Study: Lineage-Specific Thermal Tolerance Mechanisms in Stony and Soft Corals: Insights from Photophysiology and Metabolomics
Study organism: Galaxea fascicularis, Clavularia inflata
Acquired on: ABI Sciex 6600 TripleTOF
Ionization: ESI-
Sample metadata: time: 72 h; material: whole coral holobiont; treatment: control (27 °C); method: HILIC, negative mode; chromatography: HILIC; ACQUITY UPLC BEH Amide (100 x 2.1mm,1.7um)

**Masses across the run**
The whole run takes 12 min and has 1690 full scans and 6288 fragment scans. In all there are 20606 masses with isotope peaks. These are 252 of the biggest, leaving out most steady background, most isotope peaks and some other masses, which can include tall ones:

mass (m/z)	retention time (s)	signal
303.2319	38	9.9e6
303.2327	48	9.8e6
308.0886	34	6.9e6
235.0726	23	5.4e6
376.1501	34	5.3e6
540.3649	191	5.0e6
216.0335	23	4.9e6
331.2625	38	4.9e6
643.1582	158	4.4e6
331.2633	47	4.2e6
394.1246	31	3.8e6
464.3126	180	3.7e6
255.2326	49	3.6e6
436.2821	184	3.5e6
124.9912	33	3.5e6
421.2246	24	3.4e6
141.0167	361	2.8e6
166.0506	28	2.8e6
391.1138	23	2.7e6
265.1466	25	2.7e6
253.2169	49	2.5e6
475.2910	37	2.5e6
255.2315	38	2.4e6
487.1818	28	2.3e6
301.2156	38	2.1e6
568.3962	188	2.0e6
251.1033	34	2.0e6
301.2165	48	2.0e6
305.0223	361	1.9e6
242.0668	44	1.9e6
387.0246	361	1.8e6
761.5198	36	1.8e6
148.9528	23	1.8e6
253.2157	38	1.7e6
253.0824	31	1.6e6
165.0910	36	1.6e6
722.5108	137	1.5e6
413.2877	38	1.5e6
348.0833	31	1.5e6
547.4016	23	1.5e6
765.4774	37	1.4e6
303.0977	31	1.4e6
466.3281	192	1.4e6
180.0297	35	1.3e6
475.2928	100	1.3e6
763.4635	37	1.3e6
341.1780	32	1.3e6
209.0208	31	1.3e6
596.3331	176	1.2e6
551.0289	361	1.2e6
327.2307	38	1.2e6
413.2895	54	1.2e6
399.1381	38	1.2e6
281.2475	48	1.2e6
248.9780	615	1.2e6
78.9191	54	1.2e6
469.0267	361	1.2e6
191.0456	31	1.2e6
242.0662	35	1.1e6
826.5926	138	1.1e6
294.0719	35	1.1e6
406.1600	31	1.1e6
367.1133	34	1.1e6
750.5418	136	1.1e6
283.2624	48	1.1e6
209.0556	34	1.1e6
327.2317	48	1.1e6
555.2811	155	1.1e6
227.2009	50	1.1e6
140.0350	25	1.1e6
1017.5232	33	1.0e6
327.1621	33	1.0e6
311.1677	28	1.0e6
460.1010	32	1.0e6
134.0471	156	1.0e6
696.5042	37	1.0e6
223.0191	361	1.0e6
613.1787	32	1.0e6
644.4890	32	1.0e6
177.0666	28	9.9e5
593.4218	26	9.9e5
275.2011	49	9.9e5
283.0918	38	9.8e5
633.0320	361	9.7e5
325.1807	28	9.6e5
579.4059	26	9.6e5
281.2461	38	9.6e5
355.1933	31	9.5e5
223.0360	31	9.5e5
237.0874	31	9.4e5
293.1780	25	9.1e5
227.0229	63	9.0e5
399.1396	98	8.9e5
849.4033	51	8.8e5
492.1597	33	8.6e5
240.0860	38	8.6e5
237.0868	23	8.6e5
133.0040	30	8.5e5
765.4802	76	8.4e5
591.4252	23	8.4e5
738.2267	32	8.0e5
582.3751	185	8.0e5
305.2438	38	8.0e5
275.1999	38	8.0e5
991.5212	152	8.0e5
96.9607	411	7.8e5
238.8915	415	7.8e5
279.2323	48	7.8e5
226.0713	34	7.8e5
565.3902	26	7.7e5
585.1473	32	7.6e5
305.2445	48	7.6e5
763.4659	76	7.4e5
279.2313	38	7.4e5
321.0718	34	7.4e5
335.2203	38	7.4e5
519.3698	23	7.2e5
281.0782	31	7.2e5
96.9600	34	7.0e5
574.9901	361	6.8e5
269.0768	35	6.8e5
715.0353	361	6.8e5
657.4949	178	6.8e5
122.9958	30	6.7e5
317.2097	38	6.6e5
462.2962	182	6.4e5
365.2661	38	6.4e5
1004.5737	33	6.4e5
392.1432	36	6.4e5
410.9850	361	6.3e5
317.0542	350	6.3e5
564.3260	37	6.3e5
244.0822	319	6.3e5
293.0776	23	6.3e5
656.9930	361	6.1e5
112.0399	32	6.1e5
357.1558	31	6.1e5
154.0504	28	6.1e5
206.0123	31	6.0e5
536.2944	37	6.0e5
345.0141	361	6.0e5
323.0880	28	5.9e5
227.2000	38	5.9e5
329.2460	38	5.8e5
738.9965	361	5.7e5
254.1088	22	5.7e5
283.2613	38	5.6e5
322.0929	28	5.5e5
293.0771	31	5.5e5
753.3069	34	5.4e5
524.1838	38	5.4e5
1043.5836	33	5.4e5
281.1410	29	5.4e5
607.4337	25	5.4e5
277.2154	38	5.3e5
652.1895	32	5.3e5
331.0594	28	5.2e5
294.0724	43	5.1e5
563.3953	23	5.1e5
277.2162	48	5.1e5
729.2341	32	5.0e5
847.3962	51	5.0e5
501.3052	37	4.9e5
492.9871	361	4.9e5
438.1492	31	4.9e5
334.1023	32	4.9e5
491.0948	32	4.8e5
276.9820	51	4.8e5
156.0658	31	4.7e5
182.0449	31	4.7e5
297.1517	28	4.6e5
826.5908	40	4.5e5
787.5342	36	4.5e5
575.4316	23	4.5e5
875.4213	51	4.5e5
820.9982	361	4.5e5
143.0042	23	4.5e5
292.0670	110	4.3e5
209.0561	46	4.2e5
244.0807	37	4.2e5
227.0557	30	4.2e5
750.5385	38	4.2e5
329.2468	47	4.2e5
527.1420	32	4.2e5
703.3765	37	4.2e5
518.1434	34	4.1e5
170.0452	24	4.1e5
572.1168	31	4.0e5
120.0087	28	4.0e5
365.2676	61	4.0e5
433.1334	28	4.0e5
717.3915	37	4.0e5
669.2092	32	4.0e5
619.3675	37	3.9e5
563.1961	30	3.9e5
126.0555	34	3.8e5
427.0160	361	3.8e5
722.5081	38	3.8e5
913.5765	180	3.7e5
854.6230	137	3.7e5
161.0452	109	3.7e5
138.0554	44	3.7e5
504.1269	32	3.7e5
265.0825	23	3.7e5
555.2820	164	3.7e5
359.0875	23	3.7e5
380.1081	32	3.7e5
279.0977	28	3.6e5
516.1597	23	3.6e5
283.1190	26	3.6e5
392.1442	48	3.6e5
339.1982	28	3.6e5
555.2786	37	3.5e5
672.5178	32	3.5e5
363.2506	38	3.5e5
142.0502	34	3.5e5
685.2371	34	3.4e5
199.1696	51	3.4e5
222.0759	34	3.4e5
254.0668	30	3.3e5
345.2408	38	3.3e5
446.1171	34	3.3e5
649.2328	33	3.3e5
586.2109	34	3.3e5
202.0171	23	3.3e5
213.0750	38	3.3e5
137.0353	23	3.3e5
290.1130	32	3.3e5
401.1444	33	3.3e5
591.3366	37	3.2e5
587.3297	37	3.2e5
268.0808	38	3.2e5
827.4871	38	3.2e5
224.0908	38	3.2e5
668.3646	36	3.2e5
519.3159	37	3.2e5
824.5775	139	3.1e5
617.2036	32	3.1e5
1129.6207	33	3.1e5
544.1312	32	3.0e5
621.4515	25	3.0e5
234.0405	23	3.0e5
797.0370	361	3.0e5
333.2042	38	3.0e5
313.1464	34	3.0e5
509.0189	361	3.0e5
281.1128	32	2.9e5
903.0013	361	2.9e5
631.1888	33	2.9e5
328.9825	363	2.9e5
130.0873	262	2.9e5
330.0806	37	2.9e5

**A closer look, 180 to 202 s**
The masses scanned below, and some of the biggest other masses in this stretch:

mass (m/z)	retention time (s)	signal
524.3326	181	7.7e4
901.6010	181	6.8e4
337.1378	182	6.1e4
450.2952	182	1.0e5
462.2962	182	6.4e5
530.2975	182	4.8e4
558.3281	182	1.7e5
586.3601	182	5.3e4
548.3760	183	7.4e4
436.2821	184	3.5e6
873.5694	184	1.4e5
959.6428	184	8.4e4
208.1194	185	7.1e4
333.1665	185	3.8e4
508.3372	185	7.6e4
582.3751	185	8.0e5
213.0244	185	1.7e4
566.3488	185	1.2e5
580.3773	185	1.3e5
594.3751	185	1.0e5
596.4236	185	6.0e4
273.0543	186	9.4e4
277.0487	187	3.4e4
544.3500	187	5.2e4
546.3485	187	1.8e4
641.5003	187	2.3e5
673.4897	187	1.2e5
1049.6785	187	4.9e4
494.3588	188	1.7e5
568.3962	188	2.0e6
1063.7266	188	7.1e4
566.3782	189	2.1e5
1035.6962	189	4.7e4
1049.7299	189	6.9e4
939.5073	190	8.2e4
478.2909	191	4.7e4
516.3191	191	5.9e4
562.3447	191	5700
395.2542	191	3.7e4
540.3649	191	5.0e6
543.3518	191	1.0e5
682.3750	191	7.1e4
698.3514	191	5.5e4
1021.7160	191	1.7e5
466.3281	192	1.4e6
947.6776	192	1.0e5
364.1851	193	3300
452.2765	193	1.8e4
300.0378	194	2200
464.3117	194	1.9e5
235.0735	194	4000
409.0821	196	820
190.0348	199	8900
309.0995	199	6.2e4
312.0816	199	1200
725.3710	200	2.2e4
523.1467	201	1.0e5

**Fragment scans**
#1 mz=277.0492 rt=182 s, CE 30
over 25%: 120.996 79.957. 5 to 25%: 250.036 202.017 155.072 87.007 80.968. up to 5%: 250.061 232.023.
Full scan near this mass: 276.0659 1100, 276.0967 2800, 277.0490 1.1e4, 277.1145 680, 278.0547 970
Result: Precursor loses C2H5NO2 to 202.017. Assigned product ions: 250.036 C8H12NO6S-, 155.072 C8H11O3-, 120.996 C3H5O3S-. Best ion formula, uncertain: C9H13N2O6S-.

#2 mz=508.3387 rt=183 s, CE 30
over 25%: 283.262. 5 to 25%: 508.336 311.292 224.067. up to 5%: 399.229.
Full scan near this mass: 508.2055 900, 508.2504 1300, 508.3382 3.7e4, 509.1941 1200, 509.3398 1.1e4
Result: Ion C25H51NO7P-, likely [M-H]- of C25H52NO7P; structure open. Likely class: Glycerophospholipids. A better scan would help confirm this.
Ranked candidates for C25H52NO7P [M-H]-:
- CCCCCCCCCCCCCCCCCC(=O)OCC(O)COP(=O)(O)OCCN(C)C (43%)
- not listed (57%)

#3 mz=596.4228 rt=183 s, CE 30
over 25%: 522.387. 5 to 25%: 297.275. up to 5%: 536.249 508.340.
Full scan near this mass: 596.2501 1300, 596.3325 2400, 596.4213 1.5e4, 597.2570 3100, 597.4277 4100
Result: Best ion formula, uncertain: C30H63NO8P-.
Ranked candidates for C28H60NO6P [M+CH3COO]-:
- CCCCCCCCCCCCCCCCCCOCC(COP(=O)([O-])OCC[N+](C)(C)C)OCC (23%)
- CC(C)CCCC(C)CCCC(C)CCCC(C)CCC(OP(=O)([O-])OCC[N+](C)(C)C)C(O)CO (8%)
- not listed (69%)

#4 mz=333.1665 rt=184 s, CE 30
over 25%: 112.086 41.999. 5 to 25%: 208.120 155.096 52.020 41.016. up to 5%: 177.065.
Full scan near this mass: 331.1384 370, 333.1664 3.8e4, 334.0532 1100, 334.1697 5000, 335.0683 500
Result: Fragments with one fitting formula: 52.020 C3H2N-.

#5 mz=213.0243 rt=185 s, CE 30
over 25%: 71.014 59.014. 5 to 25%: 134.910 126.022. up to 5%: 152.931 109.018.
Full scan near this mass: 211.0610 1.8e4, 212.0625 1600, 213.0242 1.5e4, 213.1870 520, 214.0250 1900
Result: Fragments with one fitting formula: 71.014 C3H3O2-, 59.014 C2H3O2-. Tentative formulas, best first: C6H5N4O5- 0.11.

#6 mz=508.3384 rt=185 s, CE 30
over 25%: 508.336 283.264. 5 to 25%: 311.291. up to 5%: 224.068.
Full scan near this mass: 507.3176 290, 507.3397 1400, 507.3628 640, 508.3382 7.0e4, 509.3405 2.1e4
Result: [M-H]- of LPE 20:0, C25H52NO7P (rule-based lipid annotation). Branching and the place of the chain on the backbone are not determined.

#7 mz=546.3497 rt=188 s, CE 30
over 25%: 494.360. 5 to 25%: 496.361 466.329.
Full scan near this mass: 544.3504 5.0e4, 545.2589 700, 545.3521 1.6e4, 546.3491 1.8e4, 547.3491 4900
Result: Tentative formulas, best first: C28H53NO7P- 0.26.

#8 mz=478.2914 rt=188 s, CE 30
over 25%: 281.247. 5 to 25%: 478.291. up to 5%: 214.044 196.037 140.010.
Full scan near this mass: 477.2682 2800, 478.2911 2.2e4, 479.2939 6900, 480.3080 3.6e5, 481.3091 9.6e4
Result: Fragments: 281.247 C18H33O2-, 196.037 C5H11NO5P-. Fragments are those of a lysophosphatidylethanolamine. Mass fits LPE 18:1, C23H46NO7P, as [M-H]-.

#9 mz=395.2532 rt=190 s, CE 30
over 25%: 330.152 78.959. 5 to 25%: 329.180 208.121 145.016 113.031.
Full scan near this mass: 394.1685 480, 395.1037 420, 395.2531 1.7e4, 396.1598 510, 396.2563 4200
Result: Ion C19H40O6P-, likely [M-H]- of C19H41O6P; structure open. A better scan would help confirm this.

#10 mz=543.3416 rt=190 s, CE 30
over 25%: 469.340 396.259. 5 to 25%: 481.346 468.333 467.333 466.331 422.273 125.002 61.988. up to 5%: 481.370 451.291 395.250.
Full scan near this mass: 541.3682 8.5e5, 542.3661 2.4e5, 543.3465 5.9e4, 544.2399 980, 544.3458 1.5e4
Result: Precursor loses C2H2O3 to 469.340. Tentative formulas, best first: C31H47N2O6- 0.19.

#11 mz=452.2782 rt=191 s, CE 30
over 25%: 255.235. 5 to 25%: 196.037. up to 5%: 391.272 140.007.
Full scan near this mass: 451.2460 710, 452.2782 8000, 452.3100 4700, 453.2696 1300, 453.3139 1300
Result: Assigned product ions: 255.235 C16H31O2-, 196.037 C5H11NO5P-. Level 3: LPE 16:0 | C21H44NO7P | [M-H]-. The spectrum gives chain length, not branching or attachment site.

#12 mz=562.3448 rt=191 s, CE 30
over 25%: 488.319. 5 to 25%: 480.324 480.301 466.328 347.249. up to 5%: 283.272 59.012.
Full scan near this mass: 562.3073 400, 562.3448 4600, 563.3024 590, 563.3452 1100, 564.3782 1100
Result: Best ion formula, uncertain: C26H54NNaO8P-. This ion alone may not settle the call.

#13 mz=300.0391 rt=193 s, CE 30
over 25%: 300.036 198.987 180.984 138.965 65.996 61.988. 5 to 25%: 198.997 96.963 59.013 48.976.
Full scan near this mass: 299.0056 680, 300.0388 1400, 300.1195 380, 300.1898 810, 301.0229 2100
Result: Fragment formulas: 59.013 C2H3O2-, 48.976 HOS-. The ion is C8H14NO9S-. Likely class: Organooxygen compounds.

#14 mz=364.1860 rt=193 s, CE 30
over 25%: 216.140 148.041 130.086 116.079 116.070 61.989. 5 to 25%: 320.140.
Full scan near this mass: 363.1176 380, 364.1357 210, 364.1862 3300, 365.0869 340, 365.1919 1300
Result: Fragments with one fitting formula: 116.070 C5H10NO2-. Tentative formulas, best first: C18H26N3O5- 0.48.

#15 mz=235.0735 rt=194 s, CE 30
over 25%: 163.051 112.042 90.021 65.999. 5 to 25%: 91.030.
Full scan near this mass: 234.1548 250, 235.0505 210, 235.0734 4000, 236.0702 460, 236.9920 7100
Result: Assigned product ions: 112.042 C5H6NO2-, 65.999 C3NO-. Likely diethyl (E)-2,4-dicyanopent-2-enedioate, CCOC(=O)C(C#N)=CC(C#N)C(=O)OCC (C11H12N2O4, [M-H]-). Likely class: Carboxylic acids and derivatives.
Ranked candidates for C11H12N2O4 [M-H]-:
- diethyl (E)-2,4-dicyanopent-2-enedioate, CCOC(=O)C(C#N)=CC(C#N)C(=O)OCC (73%)
- not listed (27%)

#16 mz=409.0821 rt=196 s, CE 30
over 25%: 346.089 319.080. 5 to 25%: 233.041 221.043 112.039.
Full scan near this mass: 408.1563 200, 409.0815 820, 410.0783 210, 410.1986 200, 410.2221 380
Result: Tentative formulas, best first: C16H17N4O7S- 0.12.

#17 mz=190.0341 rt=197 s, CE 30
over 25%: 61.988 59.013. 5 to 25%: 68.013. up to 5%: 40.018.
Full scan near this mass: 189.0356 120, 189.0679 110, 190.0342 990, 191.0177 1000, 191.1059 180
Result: Fragments: 68.013 C3H2NO-, 59.013 C2H3O2-, 40.018 C2H2N-. The ion is C6H8NO6-.

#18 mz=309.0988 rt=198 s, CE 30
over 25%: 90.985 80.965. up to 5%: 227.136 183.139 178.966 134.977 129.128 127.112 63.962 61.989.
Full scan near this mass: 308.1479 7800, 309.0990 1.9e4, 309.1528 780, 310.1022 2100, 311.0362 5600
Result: Peaks explained: 183.139 C11H19O2-, 134.977 C3H3O4S-, 90.985 C2H3O2S-, 80.965 HO3S-. Ion C12H21O7S-, likely [M-H]- of C12H22O7S; structure open. Likely class: Fatty Acyls.
Ranked candidates for C12H22O7S [M-H]-:
- 4-(2-ethylhexoxy)-4-oxo-2-sulfobutanoic acid, CCCCC(CC)COC(=O)CC(C(=O)O)S(=O)(=O)O (16%)
- 4-(2-ethylhexoxy)-4-oxo-3-sulfobutanoic acid, CCCCC(CC)COC(=O)C(CC(=O)O)S(=O)(=O)O (12%)
- 4-octoxy-4-oxo-3-sulfobutanoic acid, CCCCCCCCOC(=O)C(CC(=O)O)S(=O)(=O)O (8%)
- 4-octan-2-yloxy-4-oxo-3-sulfobutanoic acid, CCCCCCC(C)OC(=O)C(CC(=O)O)S(=O)(=O)O (5%)
- not listed (59%)

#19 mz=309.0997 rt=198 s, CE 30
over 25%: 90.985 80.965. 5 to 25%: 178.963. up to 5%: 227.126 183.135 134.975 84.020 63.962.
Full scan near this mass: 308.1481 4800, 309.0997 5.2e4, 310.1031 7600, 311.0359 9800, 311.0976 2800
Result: Fragment formulas: 227.126 C12H19O4-, 90.985 C2H3O2S-, 80.965 HO3S-. Ion C12H21O7S-, likely [M-H]- of C12H22O7S; structure open. Likely class: Fatty Acyls.
Ranked candidates for C12H22O7S [M-H]-:
- 4-(2-ethylhexoxy)-4-oxo-2-sulfobutanoic acid, CCCCC(CC)COC(=O)CC(C(=O)O)S(=O)(=O)O (16%)
- 4-(2-ethylhexoxy)-4-oxo-3-sulfobutanoic acid, CCCCC(CC)COC(=O)C(CC(=O)O)S(=O)(=O)O (12%)
- 4-octoxy-4-oxo-3-sulfobutanoic acid, CCCCCCCCOC(=O)C(CC(=O)O)S(=O)(=O)O (8%)
- 4-octan-2-yloxy-4-oxo-3-sulfobutanoic acid, CCCCCCC(C)OC(=O)C(CC(=O)O)S(=O)(=O)O (5%)
- not listed (59%)

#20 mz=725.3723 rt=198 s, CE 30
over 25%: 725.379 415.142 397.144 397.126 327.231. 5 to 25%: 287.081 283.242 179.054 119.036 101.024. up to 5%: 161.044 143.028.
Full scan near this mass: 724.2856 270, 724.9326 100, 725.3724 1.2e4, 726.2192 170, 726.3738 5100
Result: Tentative formulas, best first: C41H57O9S- 0.33.

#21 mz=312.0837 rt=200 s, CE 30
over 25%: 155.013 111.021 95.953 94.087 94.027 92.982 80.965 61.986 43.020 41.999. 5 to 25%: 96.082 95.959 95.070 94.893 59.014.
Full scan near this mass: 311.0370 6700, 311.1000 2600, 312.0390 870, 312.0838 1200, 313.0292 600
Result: Fragments with one fitting formula: 96.082 C6H10N-, 59.014 C2H3O2-, 43.020 C2H3O-.

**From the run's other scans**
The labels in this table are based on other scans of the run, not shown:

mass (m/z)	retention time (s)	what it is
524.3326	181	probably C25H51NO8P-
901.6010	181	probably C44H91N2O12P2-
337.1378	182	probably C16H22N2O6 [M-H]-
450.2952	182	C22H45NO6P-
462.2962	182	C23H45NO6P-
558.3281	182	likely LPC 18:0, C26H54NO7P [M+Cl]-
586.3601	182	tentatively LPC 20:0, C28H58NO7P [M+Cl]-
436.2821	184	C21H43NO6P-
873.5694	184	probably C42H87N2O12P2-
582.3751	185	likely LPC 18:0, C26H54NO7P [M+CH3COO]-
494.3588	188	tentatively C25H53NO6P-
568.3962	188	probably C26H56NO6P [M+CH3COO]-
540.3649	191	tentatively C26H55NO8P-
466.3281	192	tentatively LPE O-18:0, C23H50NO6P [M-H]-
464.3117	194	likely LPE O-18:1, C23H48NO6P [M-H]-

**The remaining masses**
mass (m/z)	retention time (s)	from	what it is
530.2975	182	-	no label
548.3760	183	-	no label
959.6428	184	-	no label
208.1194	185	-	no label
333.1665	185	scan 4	no label
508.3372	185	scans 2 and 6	LPE 20:0, C25H52NO7P [M-H]-
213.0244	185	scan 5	no label
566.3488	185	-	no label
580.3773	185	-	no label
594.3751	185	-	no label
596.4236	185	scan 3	tentatively C30H63NO8P-
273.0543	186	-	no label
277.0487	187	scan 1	tentatively C9H13N2O6S-
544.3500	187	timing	probably [M+Cl]- of the molecule that gives 568.3962 (C26H56NO6P)
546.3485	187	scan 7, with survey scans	probably an isotope peak of 544.3500
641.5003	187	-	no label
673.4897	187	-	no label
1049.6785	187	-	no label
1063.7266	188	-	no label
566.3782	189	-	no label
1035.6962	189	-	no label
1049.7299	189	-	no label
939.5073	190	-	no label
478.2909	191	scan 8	LPE 18:1, C23H46NO7P [M-H]-
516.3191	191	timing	probably [M+Cl]- of the molecule that gives 540.3649 (tentatively C24H52NO6P)
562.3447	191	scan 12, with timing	probably [M-H+CH3COONa]- of the molecule that gives 540.3649 (tentatively C24H52NO6P)
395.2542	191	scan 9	probably C19H41O6P [M-H]-
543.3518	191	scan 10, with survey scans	probably an isotope peak of 540.3649
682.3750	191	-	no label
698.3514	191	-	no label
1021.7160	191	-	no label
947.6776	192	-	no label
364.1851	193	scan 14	no label
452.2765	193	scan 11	LPE 16:0, C21H44NO7P [M-H]-
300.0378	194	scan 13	C8H14NO9S-
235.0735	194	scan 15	likely diethyl (E)-2,4-dicyanopent-2-enedioate, C11H12N2O4 [M-H]-
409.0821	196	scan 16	no label
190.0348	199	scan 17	C6H8NO6-
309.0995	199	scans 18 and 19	probably C12H22O7S [M-H]-
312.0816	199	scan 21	no label
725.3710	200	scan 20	no label
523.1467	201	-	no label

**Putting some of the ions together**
- At 188 s, 2 masses probably come from one molecule, C26H56NO6P: 568.3962 [M+CH3COO]- and 544.3500 [M+Cl]-.
- At 191 s, 3 masses probably come from one molecule, C24H52NO6P: 540.3649 [M+CH3COO]-, 516.3191 [M+Cl]- and 562.3447 [M-H+CH3COONa]-.